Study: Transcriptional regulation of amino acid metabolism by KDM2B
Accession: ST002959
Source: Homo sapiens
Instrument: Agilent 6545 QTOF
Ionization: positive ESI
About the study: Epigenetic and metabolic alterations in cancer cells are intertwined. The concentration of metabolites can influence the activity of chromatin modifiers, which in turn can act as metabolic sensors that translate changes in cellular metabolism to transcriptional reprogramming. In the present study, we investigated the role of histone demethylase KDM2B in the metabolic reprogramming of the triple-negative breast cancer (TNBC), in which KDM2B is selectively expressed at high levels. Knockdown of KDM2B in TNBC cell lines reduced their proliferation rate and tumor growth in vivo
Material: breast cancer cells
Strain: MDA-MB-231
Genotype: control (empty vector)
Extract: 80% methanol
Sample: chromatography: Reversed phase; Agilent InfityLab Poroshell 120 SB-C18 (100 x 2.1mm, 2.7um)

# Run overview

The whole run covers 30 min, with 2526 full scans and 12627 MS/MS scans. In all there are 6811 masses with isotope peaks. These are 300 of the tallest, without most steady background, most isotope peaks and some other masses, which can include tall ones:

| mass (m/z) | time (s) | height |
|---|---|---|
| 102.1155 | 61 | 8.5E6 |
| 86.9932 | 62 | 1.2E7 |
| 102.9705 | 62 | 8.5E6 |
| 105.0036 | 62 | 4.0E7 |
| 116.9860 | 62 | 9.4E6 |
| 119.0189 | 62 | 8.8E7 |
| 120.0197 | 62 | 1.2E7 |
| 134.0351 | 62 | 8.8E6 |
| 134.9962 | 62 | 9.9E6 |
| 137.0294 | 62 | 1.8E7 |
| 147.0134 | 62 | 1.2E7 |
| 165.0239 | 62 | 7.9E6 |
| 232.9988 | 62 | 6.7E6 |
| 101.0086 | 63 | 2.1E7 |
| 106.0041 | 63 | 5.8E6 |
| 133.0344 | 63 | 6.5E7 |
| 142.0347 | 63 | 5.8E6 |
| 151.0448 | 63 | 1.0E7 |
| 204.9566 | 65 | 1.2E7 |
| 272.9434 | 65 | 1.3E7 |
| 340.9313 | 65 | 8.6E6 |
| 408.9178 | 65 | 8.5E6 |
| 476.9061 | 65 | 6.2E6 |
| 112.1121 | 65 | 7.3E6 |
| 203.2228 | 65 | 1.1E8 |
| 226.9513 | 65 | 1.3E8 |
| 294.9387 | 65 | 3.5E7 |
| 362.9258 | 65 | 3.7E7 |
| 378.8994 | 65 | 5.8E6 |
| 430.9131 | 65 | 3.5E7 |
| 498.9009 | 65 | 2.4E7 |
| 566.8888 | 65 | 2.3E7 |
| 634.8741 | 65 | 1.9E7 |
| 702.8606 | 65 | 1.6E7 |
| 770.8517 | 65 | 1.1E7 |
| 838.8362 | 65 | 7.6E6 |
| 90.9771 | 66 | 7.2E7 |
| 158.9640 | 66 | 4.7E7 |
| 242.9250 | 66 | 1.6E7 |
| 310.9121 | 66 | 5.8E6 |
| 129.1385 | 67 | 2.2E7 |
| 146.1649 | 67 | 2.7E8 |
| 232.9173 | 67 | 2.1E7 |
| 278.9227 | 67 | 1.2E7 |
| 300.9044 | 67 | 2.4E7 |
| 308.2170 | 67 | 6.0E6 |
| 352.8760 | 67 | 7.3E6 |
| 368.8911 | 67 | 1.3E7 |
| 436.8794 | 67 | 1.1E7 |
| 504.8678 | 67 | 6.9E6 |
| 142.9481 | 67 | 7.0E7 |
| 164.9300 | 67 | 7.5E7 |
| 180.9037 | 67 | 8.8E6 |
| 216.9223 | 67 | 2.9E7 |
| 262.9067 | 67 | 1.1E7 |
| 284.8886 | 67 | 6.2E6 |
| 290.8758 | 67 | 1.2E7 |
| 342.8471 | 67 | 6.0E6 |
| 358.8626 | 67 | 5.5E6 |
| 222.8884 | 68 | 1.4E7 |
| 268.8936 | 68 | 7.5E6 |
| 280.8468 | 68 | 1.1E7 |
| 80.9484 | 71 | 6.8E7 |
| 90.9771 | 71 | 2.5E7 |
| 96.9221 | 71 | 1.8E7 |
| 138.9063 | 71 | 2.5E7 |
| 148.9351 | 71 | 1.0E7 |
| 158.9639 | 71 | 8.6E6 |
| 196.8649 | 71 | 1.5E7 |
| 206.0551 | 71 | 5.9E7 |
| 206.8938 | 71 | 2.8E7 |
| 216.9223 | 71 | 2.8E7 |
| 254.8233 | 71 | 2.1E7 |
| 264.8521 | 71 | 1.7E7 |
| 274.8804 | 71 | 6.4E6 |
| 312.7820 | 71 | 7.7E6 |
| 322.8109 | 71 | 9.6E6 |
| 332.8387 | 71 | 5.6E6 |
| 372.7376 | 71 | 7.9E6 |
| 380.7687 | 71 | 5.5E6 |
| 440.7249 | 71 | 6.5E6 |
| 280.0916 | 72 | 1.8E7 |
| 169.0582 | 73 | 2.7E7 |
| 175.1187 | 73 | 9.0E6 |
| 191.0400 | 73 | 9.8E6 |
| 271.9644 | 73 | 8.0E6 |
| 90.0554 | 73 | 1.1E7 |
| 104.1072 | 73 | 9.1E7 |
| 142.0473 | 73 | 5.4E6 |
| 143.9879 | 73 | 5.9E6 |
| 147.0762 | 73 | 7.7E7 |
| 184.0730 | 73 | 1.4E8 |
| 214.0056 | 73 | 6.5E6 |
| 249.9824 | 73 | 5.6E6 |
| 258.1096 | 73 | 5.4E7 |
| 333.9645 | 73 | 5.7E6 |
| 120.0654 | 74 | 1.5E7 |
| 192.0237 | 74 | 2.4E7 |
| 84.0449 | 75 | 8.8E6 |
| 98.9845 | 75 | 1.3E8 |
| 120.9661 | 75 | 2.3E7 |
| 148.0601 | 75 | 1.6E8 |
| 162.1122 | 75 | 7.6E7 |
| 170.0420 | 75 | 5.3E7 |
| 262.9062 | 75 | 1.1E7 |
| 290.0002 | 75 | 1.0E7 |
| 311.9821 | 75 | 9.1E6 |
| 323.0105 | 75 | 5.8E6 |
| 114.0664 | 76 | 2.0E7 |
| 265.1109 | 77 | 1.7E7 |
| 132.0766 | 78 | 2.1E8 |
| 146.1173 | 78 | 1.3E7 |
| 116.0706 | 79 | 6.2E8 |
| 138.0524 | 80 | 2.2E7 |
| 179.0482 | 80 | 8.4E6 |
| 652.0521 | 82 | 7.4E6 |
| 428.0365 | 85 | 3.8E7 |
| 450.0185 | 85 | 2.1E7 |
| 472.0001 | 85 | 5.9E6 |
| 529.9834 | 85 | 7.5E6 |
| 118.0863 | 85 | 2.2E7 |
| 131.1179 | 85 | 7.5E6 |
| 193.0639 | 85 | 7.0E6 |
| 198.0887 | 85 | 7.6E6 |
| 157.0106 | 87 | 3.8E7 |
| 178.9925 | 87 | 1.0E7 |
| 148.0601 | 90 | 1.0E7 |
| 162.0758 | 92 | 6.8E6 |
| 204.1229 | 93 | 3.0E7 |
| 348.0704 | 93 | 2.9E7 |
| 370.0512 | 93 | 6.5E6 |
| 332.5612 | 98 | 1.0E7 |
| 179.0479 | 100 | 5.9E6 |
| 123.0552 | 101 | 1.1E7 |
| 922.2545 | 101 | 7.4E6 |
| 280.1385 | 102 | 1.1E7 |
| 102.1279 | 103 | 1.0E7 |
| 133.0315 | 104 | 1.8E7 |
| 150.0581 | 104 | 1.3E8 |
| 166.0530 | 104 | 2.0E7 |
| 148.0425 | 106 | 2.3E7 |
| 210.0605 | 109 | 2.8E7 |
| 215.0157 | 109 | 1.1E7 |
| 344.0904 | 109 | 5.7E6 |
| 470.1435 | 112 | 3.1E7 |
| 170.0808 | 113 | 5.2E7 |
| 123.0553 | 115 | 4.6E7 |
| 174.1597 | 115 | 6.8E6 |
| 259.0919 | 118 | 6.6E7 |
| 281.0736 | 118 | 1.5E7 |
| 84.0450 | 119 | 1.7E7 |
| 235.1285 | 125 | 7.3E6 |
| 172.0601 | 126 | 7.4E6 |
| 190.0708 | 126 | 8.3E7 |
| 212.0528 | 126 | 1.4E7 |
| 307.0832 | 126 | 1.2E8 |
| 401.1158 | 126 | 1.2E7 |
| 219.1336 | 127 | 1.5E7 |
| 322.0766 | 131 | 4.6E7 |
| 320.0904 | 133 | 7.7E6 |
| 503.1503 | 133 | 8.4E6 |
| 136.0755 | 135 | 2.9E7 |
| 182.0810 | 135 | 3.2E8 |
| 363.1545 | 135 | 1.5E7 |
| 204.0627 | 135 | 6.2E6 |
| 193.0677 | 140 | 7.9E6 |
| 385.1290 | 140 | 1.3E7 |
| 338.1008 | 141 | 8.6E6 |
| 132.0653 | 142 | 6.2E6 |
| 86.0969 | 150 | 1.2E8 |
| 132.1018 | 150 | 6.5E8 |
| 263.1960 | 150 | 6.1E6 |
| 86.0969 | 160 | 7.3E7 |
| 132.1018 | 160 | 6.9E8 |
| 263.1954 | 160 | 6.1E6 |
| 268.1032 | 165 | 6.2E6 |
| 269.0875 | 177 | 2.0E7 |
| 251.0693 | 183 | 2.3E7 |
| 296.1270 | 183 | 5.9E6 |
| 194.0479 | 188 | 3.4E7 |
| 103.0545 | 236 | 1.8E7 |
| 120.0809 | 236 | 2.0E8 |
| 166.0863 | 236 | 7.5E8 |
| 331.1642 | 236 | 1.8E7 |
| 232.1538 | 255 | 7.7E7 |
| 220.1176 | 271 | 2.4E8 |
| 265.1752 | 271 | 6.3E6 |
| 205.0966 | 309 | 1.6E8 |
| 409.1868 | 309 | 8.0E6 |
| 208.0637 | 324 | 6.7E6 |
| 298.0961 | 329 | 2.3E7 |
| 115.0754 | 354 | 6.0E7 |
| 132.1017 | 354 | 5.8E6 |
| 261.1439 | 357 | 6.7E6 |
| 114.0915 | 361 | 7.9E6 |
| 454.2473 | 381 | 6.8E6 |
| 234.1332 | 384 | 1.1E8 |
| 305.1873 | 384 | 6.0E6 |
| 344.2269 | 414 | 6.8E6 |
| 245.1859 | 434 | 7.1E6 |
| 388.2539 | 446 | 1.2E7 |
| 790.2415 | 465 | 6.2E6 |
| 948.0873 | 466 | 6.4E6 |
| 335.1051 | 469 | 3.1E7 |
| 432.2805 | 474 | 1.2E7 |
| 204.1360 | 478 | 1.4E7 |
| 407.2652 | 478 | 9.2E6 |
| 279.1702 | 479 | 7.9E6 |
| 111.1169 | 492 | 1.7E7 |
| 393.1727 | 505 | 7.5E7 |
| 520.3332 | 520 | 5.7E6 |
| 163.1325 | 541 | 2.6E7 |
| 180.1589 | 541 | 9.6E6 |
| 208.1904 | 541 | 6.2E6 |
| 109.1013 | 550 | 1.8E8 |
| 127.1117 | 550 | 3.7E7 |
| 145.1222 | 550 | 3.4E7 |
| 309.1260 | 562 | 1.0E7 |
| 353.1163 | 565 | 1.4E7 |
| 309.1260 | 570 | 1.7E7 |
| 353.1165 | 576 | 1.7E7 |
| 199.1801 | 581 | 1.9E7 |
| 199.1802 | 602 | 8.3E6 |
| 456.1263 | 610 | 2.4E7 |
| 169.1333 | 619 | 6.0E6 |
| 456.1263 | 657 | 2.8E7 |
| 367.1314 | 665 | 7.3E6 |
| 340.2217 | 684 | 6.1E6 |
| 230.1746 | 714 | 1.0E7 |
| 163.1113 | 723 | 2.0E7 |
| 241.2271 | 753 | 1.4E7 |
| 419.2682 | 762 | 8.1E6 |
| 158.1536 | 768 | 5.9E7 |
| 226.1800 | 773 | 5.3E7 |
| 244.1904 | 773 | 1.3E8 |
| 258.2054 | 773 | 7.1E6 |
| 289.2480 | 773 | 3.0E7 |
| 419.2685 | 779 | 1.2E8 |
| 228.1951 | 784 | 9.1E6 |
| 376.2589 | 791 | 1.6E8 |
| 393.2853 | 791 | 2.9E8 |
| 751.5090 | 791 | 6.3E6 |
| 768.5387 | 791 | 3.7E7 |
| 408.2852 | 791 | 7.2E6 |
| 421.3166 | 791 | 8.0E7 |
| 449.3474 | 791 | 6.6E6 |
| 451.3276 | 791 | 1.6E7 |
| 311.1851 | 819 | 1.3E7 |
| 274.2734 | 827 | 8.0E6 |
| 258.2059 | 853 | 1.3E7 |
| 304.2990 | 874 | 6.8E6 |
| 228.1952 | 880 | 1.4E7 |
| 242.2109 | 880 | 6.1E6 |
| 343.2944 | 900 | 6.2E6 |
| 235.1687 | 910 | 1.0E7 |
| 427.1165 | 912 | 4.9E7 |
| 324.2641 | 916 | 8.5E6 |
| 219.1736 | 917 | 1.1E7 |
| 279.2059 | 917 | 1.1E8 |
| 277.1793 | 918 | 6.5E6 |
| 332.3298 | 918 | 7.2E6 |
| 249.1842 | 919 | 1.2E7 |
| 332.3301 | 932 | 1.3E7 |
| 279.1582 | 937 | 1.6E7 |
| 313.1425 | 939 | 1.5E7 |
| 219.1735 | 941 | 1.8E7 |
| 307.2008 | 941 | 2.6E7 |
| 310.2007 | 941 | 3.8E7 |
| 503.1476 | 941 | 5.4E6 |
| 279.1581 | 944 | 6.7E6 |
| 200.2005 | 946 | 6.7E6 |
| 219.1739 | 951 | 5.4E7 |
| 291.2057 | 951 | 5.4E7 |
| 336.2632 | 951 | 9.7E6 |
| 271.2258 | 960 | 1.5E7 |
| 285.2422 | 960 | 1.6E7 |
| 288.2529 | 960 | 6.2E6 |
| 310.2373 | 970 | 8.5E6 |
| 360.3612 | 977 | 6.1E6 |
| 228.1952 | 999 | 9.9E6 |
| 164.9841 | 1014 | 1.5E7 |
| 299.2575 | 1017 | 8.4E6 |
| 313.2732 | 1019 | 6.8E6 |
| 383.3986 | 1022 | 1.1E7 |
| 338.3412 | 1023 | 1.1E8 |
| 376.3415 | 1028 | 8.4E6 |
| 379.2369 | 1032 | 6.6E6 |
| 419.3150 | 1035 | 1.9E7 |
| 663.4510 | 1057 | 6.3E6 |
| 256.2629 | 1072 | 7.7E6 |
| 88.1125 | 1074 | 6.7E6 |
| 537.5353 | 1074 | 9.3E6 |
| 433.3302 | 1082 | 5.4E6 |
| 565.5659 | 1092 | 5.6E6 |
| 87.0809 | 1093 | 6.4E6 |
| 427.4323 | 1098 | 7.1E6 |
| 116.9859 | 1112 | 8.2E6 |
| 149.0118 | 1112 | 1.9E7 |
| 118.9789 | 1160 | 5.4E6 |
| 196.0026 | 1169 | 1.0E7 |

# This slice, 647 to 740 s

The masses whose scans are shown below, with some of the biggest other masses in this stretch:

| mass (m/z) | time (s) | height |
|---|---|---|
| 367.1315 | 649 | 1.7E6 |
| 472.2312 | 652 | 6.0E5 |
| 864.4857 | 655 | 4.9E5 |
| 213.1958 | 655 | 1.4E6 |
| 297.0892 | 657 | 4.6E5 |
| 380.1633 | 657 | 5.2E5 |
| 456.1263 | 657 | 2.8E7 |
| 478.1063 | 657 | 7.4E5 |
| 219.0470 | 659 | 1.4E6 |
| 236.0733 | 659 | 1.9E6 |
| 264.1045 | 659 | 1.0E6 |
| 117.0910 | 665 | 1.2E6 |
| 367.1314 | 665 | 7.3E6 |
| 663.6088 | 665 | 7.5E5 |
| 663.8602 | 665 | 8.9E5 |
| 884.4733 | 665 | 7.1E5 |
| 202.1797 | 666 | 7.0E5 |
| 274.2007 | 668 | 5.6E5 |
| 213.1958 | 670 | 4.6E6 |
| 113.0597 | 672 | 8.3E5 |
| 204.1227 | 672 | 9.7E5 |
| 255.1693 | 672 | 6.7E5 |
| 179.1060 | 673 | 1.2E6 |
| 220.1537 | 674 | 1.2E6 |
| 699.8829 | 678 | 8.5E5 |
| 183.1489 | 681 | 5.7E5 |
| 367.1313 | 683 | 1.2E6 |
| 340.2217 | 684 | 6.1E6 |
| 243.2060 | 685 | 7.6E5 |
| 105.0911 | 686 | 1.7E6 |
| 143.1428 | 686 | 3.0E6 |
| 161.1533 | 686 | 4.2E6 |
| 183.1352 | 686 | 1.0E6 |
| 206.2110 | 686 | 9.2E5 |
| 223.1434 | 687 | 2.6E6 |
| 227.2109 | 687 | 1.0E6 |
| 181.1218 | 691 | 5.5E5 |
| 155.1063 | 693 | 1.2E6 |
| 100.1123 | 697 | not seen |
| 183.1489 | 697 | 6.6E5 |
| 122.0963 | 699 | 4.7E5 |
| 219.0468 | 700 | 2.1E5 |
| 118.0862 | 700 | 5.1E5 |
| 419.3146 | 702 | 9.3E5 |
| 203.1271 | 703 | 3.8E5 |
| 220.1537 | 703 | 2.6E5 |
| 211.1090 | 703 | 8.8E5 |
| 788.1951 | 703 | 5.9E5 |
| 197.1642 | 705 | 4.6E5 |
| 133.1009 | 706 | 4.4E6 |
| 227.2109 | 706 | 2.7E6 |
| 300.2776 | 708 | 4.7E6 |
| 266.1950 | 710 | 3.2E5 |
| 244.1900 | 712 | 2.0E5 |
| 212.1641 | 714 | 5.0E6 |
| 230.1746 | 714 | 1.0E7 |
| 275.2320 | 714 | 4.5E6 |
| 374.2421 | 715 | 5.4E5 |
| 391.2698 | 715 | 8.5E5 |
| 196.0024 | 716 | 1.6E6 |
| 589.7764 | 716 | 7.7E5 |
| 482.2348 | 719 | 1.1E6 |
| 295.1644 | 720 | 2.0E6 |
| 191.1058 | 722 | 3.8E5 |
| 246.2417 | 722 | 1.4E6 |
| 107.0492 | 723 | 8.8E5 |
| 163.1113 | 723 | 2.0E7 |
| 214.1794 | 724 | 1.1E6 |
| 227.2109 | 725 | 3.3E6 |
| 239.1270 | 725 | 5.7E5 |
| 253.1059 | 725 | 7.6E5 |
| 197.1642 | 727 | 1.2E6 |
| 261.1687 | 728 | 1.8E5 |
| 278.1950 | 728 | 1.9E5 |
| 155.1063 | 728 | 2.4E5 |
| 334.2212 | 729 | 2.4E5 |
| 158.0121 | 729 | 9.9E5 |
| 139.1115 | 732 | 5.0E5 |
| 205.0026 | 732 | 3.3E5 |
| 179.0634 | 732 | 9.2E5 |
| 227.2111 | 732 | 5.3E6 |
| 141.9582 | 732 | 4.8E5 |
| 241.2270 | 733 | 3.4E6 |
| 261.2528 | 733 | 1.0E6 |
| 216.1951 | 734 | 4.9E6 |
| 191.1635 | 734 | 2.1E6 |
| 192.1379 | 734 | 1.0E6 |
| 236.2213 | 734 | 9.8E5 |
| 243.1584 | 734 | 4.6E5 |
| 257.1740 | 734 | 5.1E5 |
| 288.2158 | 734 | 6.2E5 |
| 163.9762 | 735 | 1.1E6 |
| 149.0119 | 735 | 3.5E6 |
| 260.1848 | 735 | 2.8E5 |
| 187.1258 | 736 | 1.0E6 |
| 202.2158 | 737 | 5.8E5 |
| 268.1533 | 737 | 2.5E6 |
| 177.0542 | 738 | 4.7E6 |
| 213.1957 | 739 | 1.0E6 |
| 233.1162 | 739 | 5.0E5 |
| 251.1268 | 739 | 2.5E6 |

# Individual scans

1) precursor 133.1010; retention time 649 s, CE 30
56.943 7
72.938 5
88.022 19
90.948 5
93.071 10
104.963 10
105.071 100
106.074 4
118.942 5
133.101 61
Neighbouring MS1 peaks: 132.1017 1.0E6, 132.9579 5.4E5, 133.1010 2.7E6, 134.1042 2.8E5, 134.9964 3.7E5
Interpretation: The ion is C10H13+. Confidence 0.99.
Fragment ions:
93.071: C7H9+ loss of C3H4
105.071: C8H9+ loss of C2H4
133.101: C10H13+ (precursor)

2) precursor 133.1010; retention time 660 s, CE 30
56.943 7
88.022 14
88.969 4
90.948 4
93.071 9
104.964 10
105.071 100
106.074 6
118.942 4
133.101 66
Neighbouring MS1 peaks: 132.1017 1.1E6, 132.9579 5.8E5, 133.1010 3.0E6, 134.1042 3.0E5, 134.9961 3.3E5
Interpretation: The ion is C10H13+. Confidence 0.99.
Fragment ions:
93.071: C7H9+ loss of C3H4
105.071: C8H9+ loss of C2H4
133.101: C10H13+ (precursor)

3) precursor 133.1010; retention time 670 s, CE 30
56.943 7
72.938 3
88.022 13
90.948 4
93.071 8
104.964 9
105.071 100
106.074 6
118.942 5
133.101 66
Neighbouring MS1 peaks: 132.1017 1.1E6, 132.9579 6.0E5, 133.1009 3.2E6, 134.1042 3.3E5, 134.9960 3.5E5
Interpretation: The ion is C10H13+. Confidence 0.99.
Fragment ions:
93.071: C7H9+ loss of C3H4
105.071: C8H9+ loss of C2H4
133.101: C10H13+ (precursor)

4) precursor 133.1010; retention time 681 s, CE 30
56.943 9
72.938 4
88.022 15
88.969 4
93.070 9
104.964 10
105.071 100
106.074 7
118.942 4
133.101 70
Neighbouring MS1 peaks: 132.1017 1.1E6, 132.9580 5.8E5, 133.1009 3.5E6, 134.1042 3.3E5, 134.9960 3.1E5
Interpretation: The ion is C10H13+. Confidence 0.99.
Fragment ions:
93.070: C7H9+ loss of C3H4
105.071: C8H9+ loss of C2H4
133.101: C10H13+ (precursor)

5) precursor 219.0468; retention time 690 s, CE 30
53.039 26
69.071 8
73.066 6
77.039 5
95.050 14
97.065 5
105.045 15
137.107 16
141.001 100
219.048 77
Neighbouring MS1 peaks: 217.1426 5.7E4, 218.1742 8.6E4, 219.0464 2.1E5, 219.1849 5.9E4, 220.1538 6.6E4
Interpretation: Best structure, with high confidence: Diphenylsulfone, O=S(=O)(c1ccccc1)c1ccccc1 (C12H10O2S, [M+H]+). Confidence 0.91.
Ranked candidates for C12H10O2S [M+H]+:
Diphenylsulfone, O=S(=O)(c1ccccc1)c1ccccc1: 0.91
none of these: 0.09
Fragment ions:
53.039: C4H5+
77.039: C6H5+ phenyl
95.050: C6H7O+
141.001: C6H5O2S+ from *S(=O)(=O)c1ccccc1
219.048: C12H11O2S+ (precursor)

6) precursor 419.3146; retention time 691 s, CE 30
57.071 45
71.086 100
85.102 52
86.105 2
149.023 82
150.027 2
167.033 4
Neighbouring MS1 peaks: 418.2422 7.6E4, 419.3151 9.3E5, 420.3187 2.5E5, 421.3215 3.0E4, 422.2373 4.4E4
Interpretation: Formula only (level 4): ion C26H43O4+; adduct uncertain.
Fragment ions:
57.071: C4H9+
71.086: C5H11+
85.102: C6H13+
149.023: C8H5O3+

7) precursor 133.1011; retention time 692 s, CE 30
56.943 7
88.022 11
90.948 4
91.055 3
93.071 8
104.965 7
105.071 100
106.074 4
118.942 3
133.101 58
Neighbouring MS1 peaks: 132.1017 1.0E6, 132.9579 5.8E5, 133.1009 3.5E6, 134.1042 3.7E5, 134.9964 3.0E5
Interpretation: The ion is C10H13+. Confidence 0.99.
Fragment ions:
93.071: C7H9+ loss of C3H4
105.071: C8H9+ loss of C2H4
133.101: C10H13+ (precursor)

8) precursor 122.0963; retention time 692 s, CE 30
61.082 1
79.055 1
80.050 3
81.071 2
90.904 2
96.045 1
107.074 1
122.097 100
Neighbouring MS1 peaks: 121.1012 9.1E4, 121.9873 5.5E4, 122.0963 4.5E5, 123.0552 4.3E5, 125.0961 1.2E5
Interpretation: The ion is C8H12N+. Confidence 0.95.
Fragment ions:
79.055: C6H7+ loss of C2H5N
80.050: C5H6N+ loss of C3H6
81.071: C6H9+ loss of C2H3N
107.074: C7H9N+•
122.097: C8H12N+ (precursor)

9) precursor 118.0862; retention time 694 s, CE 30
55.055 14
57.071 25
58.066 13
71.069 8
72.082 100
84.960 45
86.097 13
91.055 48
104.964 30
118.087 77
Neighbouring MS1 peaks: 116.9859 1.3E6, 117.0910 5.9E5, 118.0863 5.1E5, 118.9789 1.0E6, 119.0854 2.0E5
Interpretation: The ion is C5H12NO2+. Confidence 1.00. Likely class: Carboxylic acids and derivatives.
Fragment ions:
55.055: C4H7+ loss of CH5NO2
57.071: C4H9+ loss of CH3NO2
58.066: C3H8N+ loss of C2H4O2
72.082: C4H10N+ loss of CH2O2
118.087: C5H12NO2+ (precursor)

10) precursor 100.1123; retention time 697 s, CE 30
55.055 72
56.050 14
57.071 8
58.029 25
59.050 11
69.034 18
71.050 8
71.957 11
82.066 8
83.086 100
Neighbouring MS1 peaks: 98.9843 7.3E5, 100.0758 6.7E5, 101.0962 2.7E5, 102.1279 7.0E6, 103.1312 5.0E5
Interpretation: Ion C6H14N+, likely [M+H]+ of C6H13N; structure open. Confidence 0.93.
Ranked candidates for C6H13N [M+H]+:
Cyclohexylamine, NC1CCCCC1: 0.26
none of these: 0.74
Fragment ions:
55.055: C4H7+ loss of C2H7N
56.050: C3H6N+ loss of C3H8
57.071: C4H9+ loss of C2H5N
83.086: C6H11+ loss of NH3

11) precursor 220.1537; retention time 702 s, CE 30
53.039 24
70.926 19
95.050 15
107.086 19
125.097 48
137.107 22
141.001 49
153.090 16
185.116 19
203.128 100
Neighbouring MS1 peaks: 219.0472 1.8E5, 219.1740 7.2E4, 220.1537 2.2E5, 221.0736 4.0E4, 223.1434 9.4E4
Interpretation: Ion C10H22NO4+, likely [M+NH4]+ of C10H18O4; structure open. Confidence 0.96.
Ranked candidates for C10H18O4 [M+NH4]+:
COC(=O)CCCCCCCC(=O)O: 0.11
Sebacic acid, O=C(O)CCCCCCCCC(=O)O: 0.06
none of these: 0.83
Fragment ions:
53.039: C4H5+
95.050: C6H7O+
107.086: C8H11+
125.097: C8H13O+
203.128: C10H19O4+ loss of NH3

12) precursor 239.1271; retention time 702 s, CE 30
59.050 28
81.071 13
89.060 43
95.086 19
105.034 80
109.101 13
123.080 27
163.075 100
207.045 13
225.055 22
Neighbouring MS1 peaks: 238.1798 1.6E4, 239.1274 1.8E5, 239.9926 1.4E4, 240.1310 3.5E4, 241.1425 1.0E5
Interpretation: Ion C13H19O4+, likely [M+H]+ of C13H18O4; structure open. Confidence 0.92.
Fragment ions:
59.050: C3H7O+
81.071: C6H9+
89.060: C4H9O2+
95.086: C7H11+
105.034: C7H5O+
109.101: C8H13+
123.080: C8H11O+
163.075: C10H11O2+ loss of C3H8O2

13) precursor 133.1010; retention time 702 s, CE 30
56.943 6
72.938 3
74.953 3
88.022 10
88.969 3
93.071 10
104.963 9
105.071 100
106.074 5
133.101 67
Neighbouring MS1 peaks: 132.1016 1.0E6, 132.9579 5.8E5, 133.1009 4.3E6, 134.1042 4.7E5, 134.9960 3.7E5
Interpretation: The ion is C10H13+. Confidence 0.99.
Fragment ions:
93.071: C7H9+ loss of C3H4
105.071: C8H9+ loss of C2H4
133.101: C10H13+ (precursor)

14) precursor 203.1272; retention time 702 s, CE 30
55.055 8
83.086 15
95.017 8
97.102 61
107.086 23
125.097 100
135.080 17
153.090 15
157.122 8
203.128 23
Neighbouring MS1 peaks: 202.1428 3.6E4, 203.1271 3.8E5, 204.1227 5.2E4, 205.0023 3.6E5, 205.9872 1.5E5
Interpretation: The ion is C10H19O4+. May be an in-source fragment. Confidence 1.00.
Fragment ions:
55.055: C4H7+
83.086: C6H11+
97.102: C7H13+
107.086: C8H11+
125.097: C8H13O+ loss of C2H6O3
135.080: C9H11O+
157.122: C9H17O2+ loss of CH2O2
203.128: C10H19O4+ (precursor)

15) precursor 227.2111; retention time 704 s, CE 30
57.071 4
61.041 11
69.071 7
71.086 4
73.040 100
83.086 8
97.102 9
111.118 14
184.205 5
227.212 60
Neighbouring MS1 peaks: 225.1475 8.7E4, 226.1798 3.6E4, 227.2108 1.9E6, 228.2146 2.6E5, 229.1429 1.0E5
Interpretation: The ion is C13H27N2O+. Confidence 0.99.
Fragment ions:
57.071: C4H9+
69.071: C5H9+
73.040: C2H5N2O+
83.086: C6H11+
97.102: C7H13+
111.118: C8H15+
227.212: C13H27N2O+ (precursor)

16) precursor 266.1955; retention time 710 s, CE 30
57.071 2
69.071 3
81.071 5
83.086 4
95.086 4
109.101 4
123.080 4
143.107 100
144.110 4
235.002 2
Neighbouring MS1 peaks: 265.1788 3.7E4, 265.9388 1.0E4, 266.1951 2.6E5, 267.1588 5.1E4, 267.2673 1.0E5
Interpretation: Ion C12H28NO5+, likely [M+NH4]+ of C12H24O5; structure open. Confidence 1.00.
Ranked candidates for C12H24O5 [M+NH4]+:
2-[2-(2-hydroxyethoxy)ethoxy]ethyl hexanoate, CCCCCC(=O)OCCOCCOCCO: 0.45
none of these: 0.55
Fragment ions:
81.071: C6H9+
143.107: C8H15O2+

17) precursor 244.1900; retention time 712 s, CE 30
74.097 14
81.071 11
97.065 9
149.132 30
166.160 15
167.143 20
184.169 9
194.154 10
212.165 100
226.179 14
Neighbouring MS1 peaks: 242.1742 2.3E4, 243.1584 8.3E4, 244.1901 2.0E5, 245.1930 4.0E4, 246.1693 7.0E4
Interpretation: Ion C13H26NO3+, likely [M+H]+ of C13H25NO3; structure open. Confidence 0.97.
Fragment ions:
74.097: C4H12N+
81.071: C6H9+
97.065: C6H9O+
166.160: C11H20N+ loss of C2H6O3
167.143: C11H19O+ loss of C2H7NO2
184.169: C11H22NO+ loss of C2H4O2
194.154: C12H20NO+
212.165: C12H22NO2+ loss of CH4O

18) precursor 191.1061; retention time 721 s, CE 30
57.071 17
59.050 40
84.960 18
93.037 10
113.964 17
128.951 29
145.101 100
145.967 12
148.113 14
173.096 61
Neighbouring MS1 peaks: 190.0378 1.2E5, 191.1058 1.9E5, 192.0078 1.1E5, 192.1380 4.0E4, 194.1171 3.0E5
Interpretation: The ion is C12H15O2+. Confidence 0.99.
Ranked candidates for C12H14O2 [M+H]+:
Butylphthalide, CCCCC1OC(=O)c2ccccc21: 0.26
12-oxatetracyclo[7.2.1.15,8.01,5]tridec-9-en-13-one, O=C1C2CCC13CCCC31CC=C2O1: 0.04
12-oxatricyclo[4.4.3.01,6]trideca-3,8-dien-11-one, O=C1OCC23CC=CCC12CC=CC3: 0.04
none of these: 0.66
Fragment ions:
57.071: C4H9+
59.050: C3H7O+
145.101: C11H13+ loss of CH2O2
173.096: C12H13O+ loss of H2O

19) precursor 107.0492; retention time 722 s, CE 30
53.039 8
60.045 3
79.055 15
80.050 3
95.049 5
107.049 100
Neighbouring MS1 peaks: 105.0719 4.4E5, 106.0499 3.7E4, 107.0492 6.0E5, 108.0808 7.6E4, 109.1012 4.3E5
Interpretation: The ion is C7H7O+. Confidence 0.93.
Fragment ions:
53.039: C4H5+ loss of C3H2O
79.055: C6H7+ loss of CO
107.049: C7H7O+ (precursor)

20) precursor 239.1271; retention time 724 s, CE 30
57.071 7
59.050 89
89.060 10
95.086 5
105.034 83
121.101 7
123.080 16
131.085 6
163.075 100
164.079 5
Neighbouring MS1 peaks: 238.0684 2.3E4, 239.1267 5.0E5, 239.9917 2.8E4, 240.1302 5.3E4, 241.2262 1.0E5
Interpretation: Ion C13H19O4+, likely [M+H]+ of C13H18O4; structure open. Confidence 0.95.
Ranked candidates for C13H18O4 [M+H]+:
2-[2-(2-methoxyethoxy)ethoxy]-1-phenylethanone, COCCOCCOCC(=O)c1ccccc1: 0.14
1-(2-hydroxypropoxy)propan-2-yl benzoate, CC(O)COCC(C)OC(=O)c1ccccc1: 0.09
none of these: 0.77
Fragment ions:
57.071: C4H9+
59.050: C3H7O+
89.060: C4H9O2+
95.086: C7H11+
105.034: C7H5O+
121.101: C9H13+
123.080: C8H11O+
131.085: C10H11+
163.075: C10H11O2+ loss of C3H8O2

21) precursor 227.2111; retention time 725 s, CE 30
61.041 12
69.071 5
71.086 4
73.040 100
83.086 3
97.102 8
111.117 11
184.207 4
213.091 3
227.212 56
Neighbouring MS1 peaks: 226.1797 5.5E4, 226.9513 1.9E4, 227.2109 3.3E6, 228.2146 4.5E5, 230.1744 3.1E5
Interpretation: Ion C13H27N2O+, likely [M+H]+ of C13H26N2O; structure open. Confidence 0.70.
Fragment ions:
69.071: C5H9+
71.086: C5H11+
73.040: C2H5N2O+
97.102: C7H13+
111.117: C8H15+
227.212: C13H27N2O+ (precursor)

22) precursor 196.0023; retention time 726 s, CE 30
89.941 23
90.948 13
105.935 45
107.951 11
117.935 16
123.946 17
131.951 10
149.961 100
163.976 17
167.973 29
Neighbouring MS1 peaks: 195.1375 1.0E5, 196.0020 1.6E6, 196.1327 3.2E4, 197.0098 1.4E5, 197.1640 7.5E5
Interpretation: Reads as inorganic or metal-containing ion. Confidence 0.80.

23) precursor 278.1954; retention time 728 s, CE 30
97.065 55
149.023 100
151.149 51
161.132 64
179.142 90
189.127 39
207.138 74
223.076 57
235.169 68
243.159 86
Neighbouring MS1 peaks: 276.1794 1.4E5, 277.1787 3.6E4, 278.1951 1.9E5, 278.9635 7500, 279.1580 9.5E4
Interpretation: Ion C13H28NO5+, likely [M+NH4]+ of C13H24O5; structure open.

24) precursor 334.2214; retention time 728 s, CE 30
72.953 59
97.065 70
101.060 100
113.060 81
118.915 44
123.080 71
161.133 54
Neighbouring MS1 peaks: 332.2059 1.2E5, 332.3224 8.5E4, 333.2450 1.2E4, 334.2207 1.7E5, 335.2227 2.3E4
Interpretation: Ion formula probably C16H32NO6+. Confidence 0.68.
Ranked candidates for C16H28O6 [M+NH4]+:
CCCCOC1C(C2COC(C)(C)O2)OC2OC(C)(C)OC21: 0.27
COC(=O)CCCC1OC2CC(O)CCC2C1C(OC)OC: 0.03
none of these: 0.70
Fragment ions:
97.065: C6H9O+
101.060: C5H9O2+
113.060: C6H9O2+
123.080: C8H11O+
161.133: C12H17+

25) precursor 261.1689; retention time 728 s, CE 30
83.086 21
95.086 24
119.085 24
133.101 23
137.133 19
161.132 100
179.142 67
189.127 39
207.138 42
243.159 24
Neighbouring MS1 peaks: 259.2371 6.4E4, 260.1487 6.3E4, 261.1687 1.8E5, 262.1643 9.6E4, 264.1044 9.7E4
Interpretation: Appears at about the same time as scan 23, and the two masses fit one molecule, C13H24O5, as [M+NH4]+ there and [M+H]+ here. So this ion is probably C13H25O5+.
Fragment ions:
83.086: C6H11+
95.086: C7H11+
119.085: C9H11+
133.101: C10H13+
137.133: C10H17+
207.138: C13H19O2+ loss of 3 H2O
243.159: C13H23O4+ loss of H2O

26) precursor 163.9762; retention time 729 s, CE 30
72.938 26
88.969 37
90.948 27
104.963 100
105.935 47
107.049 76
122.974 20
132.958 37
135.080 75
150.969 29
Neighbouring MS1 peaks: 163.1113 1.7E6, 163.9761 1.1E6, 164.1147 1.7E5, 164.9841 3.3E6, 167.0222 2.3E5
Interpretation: Reads as inorganic or metal-containing ion. Confidence 0.80.

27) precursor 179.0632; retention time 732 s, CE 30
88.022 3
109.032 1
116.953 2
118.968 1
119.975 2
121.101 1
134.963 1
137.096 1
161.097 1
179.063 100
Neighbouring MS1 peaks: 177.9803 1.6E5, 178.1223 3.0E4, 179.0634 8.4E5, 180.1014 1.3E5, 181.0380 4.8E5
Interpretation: No formula scored well. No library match.

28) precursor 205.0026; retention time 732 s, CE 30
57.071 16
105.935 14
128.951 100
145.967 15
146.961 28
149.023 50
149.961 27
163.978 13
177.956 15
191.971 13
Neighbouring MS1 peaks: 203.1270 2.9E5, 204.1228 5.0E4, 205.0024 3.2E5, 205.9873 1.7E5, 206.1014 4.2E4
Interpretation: Reads as inorganic or metal-containing ion. Confidence 0.80.

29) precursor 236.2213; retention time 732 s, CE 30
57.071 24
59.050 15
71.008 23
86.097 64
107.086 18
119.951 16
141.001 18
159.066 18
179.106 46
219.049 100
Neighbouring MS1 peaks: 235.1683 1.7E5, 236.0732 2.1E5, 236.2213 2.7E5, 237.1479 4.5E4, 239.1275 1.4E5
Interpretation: No formula scored well. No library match.

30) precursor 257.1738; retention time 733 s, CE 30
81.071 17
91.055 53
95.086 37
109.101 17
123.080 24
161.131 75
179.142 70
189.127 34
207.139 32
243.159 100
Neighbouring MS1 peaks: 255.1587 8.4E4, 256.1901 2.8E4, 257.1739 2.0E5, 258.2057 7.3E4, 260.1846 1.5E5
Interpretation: Tentatively the lipid FA 13:2;O2 methyl ester (C14H24O4, [M+H]+). Confidence 0.55.
Fragment ions:
81.071: C6H9+
91.055: C7H7+
95.086: C7H11+
109.101: C8H13+
123.080: C8H11O+
207.139: C13H19O2+
243.159: C13H23O4+ loss of CH2

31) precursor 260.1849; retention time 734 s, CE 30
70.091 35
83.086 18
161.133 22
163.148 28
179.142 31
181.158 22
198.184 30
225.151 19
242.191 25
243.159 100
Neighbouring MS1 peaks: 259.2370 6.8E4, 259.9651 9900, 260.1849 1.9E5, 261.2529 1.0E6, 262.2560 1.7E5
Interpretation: Ion C13H26NO4+, likely [M+NH4]+ of C13H22O4; structure open.

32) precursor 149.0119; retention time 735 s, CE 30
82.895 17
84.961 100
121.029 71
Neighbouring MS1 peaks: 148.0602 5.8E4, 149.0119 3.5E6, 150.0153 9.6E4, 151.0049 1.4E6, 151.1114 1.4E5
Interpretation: Reads as inorganic or metal-containing ion. A better scan would help confirm this. Confidence 0.78.

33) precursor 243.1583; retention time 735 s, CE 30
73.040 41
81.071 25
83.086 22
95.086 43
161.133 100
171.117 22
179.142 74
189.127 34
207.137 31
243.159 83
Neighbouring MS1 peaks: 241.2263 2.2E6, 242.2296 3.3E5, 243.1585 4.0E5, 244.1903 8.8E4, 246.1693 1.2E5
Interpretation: Comes out with scan 30, which has this ion among its fragments, so it may be a piece broken off in the ion source. From this scan alone: Ion C13H23O4+, likely [M+H]+ of C13H22O4; structure open. Confidence 0.93.
Fragment ions:
81.071: C6H9+
83.086: C6H11+
95.086: C7H11+
161.133: C12H17+
171.117: C13H15+
243.159: C13H23O4+ (precursor)

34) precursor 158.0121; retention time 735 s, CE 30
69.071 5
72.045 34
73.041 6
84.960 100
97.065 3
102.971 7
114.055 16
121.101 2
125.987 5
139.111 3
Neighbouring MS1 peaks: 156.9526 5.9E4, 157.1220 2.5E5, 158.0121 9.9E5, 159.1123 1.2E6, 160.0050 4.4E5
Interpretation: No formula scored well. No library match.

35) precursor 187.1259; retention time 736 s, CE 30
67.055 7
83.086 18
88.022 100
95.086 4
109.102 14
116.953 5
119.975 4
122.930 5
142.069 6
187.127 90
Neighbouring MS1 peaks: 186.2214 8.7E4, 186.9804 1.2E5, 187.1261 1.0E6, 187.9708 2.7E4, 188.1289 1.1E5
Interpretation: Ion formula probably C9H19N2S+. Confidence 0.68.
Ranked candidates for C9H18N2S [M+H]+:
3-cyclohexyl-1,1-dimethylthiourea, CN(C)C(=S)NC1CCCCC1: 0.41
none of these: 0.59
Fragment ions:
67.055: C5H7+
83.086: C6H11+
88.022: C3H6NS+ loss of C6H13N
95.086: C7H11+ loss of C2H8N2S
109.102: C8H13+ loss of CH6N2S
142.069: C7H12NS+ loss of C2H7N
187.127: C9H19N2S+ (precursor)

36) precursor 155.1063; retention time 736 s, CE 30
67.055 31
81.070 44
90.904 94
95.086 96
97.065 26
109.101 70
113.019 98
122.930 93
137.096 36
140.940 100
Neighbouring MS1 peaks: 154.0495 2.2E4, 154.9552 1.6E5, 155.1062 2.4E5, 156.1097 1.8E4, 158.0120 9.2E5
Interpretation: Ion C9H15O2+, likely [M+H]+ of C9H14O2; structure open.

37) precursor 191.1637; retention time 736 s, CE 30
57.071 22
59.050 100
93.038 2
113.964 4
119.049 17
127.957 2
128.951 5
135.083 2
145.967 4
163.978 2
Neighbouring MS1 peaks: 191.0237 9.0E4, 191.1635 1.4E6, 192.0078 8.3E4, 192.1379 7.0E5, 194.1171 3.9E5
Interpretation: Ion C10H23O3+, likely [M+H]+ of C10H22O3; structure open. Confidence 0.78. Likely class: Organooxygen compounds. A better scan would help confirm this.
Ranked candidates for C10H22O3 [M+H]+:
1-(1-butoxypropan-2-yloxy)propan-2-ol, CCCCOCC(C)OCC(C)O: 0.07
3-(3-butoxypropoxy)propan-1-ol, CCCCOCCCOCCCO (in silico): 0.03
none of these: 0.90
Fragment ions:
57.071: C4H9+
59.050: C3H7O+

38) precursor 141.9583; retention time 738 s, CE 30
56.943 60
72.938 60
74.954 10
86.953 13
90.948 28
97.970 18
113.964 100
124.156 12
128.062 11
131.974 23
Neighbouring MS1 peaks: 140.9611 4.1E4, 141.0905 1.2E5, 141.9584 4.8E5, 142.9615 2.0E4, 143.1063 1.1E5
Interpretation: Reads as inorganic or metal-containing ion. Confidence 0.80.

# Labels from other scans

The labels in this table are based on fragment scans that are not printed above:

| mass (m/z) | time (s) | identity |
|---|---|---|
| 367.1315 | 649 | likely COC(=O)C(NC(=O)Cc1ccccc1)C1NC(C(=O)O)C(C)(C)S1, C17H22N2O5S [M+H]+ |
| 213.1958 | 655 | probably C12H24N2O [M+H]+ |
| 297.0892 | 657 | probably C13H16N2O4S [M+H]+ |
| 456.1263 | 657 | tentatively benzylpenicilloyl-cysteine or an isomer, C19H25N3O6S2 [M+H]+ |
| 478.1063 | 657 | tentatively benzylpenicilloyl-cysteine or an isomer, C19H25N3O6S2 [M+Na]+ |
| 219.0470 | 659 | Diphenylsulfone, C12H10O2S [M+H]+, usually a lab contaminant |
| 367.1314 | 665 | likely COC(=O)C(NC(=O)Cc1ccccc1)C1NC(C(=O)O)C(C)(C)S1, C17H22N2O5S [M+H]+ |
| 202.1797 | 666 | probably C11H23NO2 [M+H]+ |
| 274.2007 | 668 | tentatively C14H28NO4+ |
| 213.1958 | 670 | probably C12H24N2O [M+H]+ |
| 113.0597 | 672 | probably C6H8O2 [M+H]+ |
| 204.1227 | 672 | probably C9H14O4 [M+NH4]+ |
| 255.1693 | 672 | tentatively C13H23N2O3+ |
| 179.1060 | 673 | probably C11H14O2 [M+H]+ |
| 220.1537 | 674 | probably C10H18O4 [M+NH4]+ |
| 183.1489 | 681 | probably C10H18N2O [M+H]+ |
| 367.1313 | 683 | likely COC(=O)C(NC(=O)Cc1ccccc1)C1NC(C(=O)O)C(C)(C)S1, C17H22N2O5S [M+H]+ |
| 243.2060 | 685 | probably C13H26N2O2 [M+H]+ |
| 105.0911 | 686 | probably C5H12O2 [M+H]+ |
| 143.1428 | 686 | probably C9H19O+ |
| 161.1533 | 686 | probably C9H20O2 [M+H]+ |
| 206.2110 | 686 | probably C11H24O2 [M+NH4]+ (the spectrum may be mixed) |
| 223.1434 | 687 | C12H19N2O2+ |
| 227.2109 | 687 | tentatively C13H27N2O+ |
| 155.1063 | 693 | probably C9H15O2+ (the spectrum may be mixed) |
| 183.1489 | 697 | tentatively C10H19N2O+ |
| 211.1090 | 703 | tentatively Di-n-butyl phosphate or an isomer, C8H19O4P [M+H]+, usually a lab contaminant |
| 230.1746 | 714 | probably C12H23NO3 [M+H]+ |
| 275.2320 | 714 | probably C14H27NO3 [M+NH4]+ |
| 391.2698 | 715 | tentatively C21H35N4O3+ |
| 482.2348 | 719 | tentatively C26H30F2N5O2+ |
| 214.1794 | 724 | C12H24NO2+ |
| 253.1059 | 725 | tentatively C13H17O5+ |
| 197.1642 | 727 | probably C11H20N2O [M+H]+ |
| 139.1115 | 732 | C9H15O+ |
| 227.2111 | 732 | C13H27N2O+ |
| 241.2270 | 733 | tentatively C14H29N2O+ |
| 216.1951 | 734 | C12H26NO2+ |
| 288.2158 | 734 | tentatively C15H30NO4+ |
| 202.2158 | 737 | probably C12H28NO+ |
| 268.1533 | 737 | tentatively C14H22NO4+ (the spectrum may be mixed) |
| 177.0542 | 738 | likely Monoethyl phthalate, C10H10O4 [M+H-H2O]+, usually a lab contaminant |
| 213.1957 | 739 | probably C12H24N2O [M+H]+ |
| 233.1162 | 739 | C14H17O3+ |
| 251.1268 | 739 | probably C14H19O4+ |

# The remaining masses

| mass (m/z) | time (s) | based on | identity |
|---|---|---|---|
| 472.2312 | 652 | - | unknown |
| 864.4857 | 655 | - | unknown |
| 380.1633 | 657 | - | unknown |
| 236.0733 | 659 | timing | probably [M+NH4]+ of the molecule that gives 219.0470 (Diphenylsulfone), usually a lab contaminant |
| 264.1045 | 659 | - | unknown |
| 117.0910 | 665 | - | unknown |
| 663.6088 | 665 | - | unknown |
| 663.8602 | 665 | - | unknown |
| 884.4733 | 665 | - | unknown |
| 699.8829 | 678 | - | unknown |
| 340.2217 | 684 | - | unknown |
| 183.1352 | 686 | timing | probably [M+Na]+ of the molecule that gives 161.1533 (C9H20O2) |
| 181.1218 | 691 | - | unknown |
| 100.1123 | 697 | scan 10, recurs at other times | probably C6H13N [M+H]+ (not in the survey scan, so doubtful) (perhaps background, or a peak's tail) |
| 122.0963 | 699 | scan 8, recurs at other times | C8H12N+ (perhaps background, or a peak's tail) |
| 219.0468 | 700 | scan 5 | Diphenylsulfone, C12H10O2S [M+H]+, usually a lab contaminant |
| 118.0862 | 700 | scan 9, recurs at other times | C5H12NO2+ (perhaps background, or a peak's tail) |
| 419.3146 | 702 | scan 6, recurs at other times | C26H43O4+ (perhaps background, or a peak's tail) |
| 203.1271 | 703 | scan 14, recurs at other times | C10H19O4+ (perhaps background, or a peak's tail) |
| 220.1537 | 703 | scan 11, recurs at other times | probably C10H18O4 [M+NH4]+ (perhaps background, or a peak's tail) |
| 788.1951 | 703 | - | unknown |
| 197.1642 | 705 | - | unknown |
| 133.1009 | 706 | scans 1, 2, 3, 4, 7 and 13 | C10H13+ |
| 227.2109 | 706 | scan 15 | C13H27N2O+ |
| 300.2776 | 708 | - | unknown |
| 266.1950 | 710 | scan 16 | probably C12H24O5 [M+NH4]+ |
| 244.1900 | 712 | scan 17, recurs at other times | probably C13H25NO3 [M+H]+ (perhaps background, or a peak's tail) |
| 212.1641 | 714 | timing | probably [M+H-H2O]+ of the molecule that gives 230.1746 (C12H23NO3) |
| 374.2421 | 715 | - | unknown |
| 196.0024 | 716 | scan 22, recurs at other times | probably an inorganic or metal-containing ion (perhaps background, or a peak's tail) |
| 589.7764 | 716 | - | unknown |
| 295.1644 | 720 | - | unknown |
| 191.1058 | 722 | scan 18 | C12H15O2+ |
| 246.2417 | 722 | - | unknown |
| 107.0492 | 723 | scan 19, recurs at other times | C7H7O+ (perhaps background, or a peak's tail) |
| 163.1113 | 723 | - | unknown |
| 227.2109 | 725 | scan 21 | probably C13H26N2O [M+H]+ |
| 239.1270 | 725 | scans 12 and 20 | probably C13H18O4 [M+H]+ |
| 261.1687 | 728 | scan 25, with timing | probably [M+H]+ of the molecule that gives 278.1950 (C13H24O5) |
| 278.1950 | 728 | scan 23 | probably C13H24O5 [M+NH4]+ |
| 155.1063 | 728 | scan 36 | probably C9H14O2 [M+H]+ |
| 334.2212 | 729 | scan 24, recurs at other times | tentatively C16H32NO6+ (perhaps background, or a peak's tail) |
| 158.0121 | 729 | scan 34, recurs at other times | unknown (perhaps background, or a peak's tail) |
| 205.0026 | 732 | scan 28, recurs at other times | probably an inorganic or metal-containing ion (perhaps background, or a peak's tail) |
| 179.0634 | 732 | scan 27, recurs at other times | unknown (perhaps background, or a peak's tail) |
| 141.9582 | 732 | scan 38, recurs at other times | probably an inorganic or metal-containing ion (perhaps background, or a peak's tail) |
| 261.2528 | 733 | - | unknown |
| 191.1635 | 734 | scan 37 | probably C10H22O3 [M+H]+ |
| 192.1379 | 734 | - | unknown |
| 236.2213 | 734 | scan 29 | unknown |
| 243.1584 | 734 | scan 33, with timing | C13H23O4+, probably an in-source fragment of the molecule that gives 257.1740 (tentatively FA 13:2;O2 methyl ester) |
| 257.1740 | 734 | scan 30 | tentatively FA 13:2;O2 methyl ester, C14H24O4 [M+H]+ |
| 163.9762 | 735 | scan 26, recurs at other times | probably an inorganic or metal-containing ion (perhaps background, or a peak's tail) |
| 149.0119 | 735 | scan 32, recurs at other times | probably an inorganic or metal-containing ion (perhaps background, or a peak's tail) |
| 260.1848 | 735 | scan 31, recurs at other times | probably C13H22O4 [M+NH4]+ (perhaps background, or a peak's tail) |
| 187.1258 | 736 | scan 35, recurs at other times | tentatively C9H19N2S+ (perhaps background, or a peak's tail) |

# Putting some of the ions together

- At 659 s, 2 masses probably come from one molecule, Diphenylsulfone (C12H10O2S), usually a lab contaminant: 219.0470 [M+H]+ and 236.0733 [M+NH4]+.
- At 686 s, 2 masses probably come from one molecule, C9H20O2: 161.1533 [M+H]+ and 183.1352 [M+Na]+.
- At 714 s, 2 masses probably come from one molecule, C12H23NO3: 230.1746 [M+H]+ and 212.1641 [M+H-H2O]+.
- At 728 s, 2 masses probably come from one molecule, C13H24O5: 278.1950 [M+NH4]+ and 261.1687 [M+H]+.
- At 734 s, 2 masses probably come from one molecule, tentatively FA 13:2;O2 methyl ester (C14H24O4): 257.1740 [M+H]+ and 243.1584 fragment.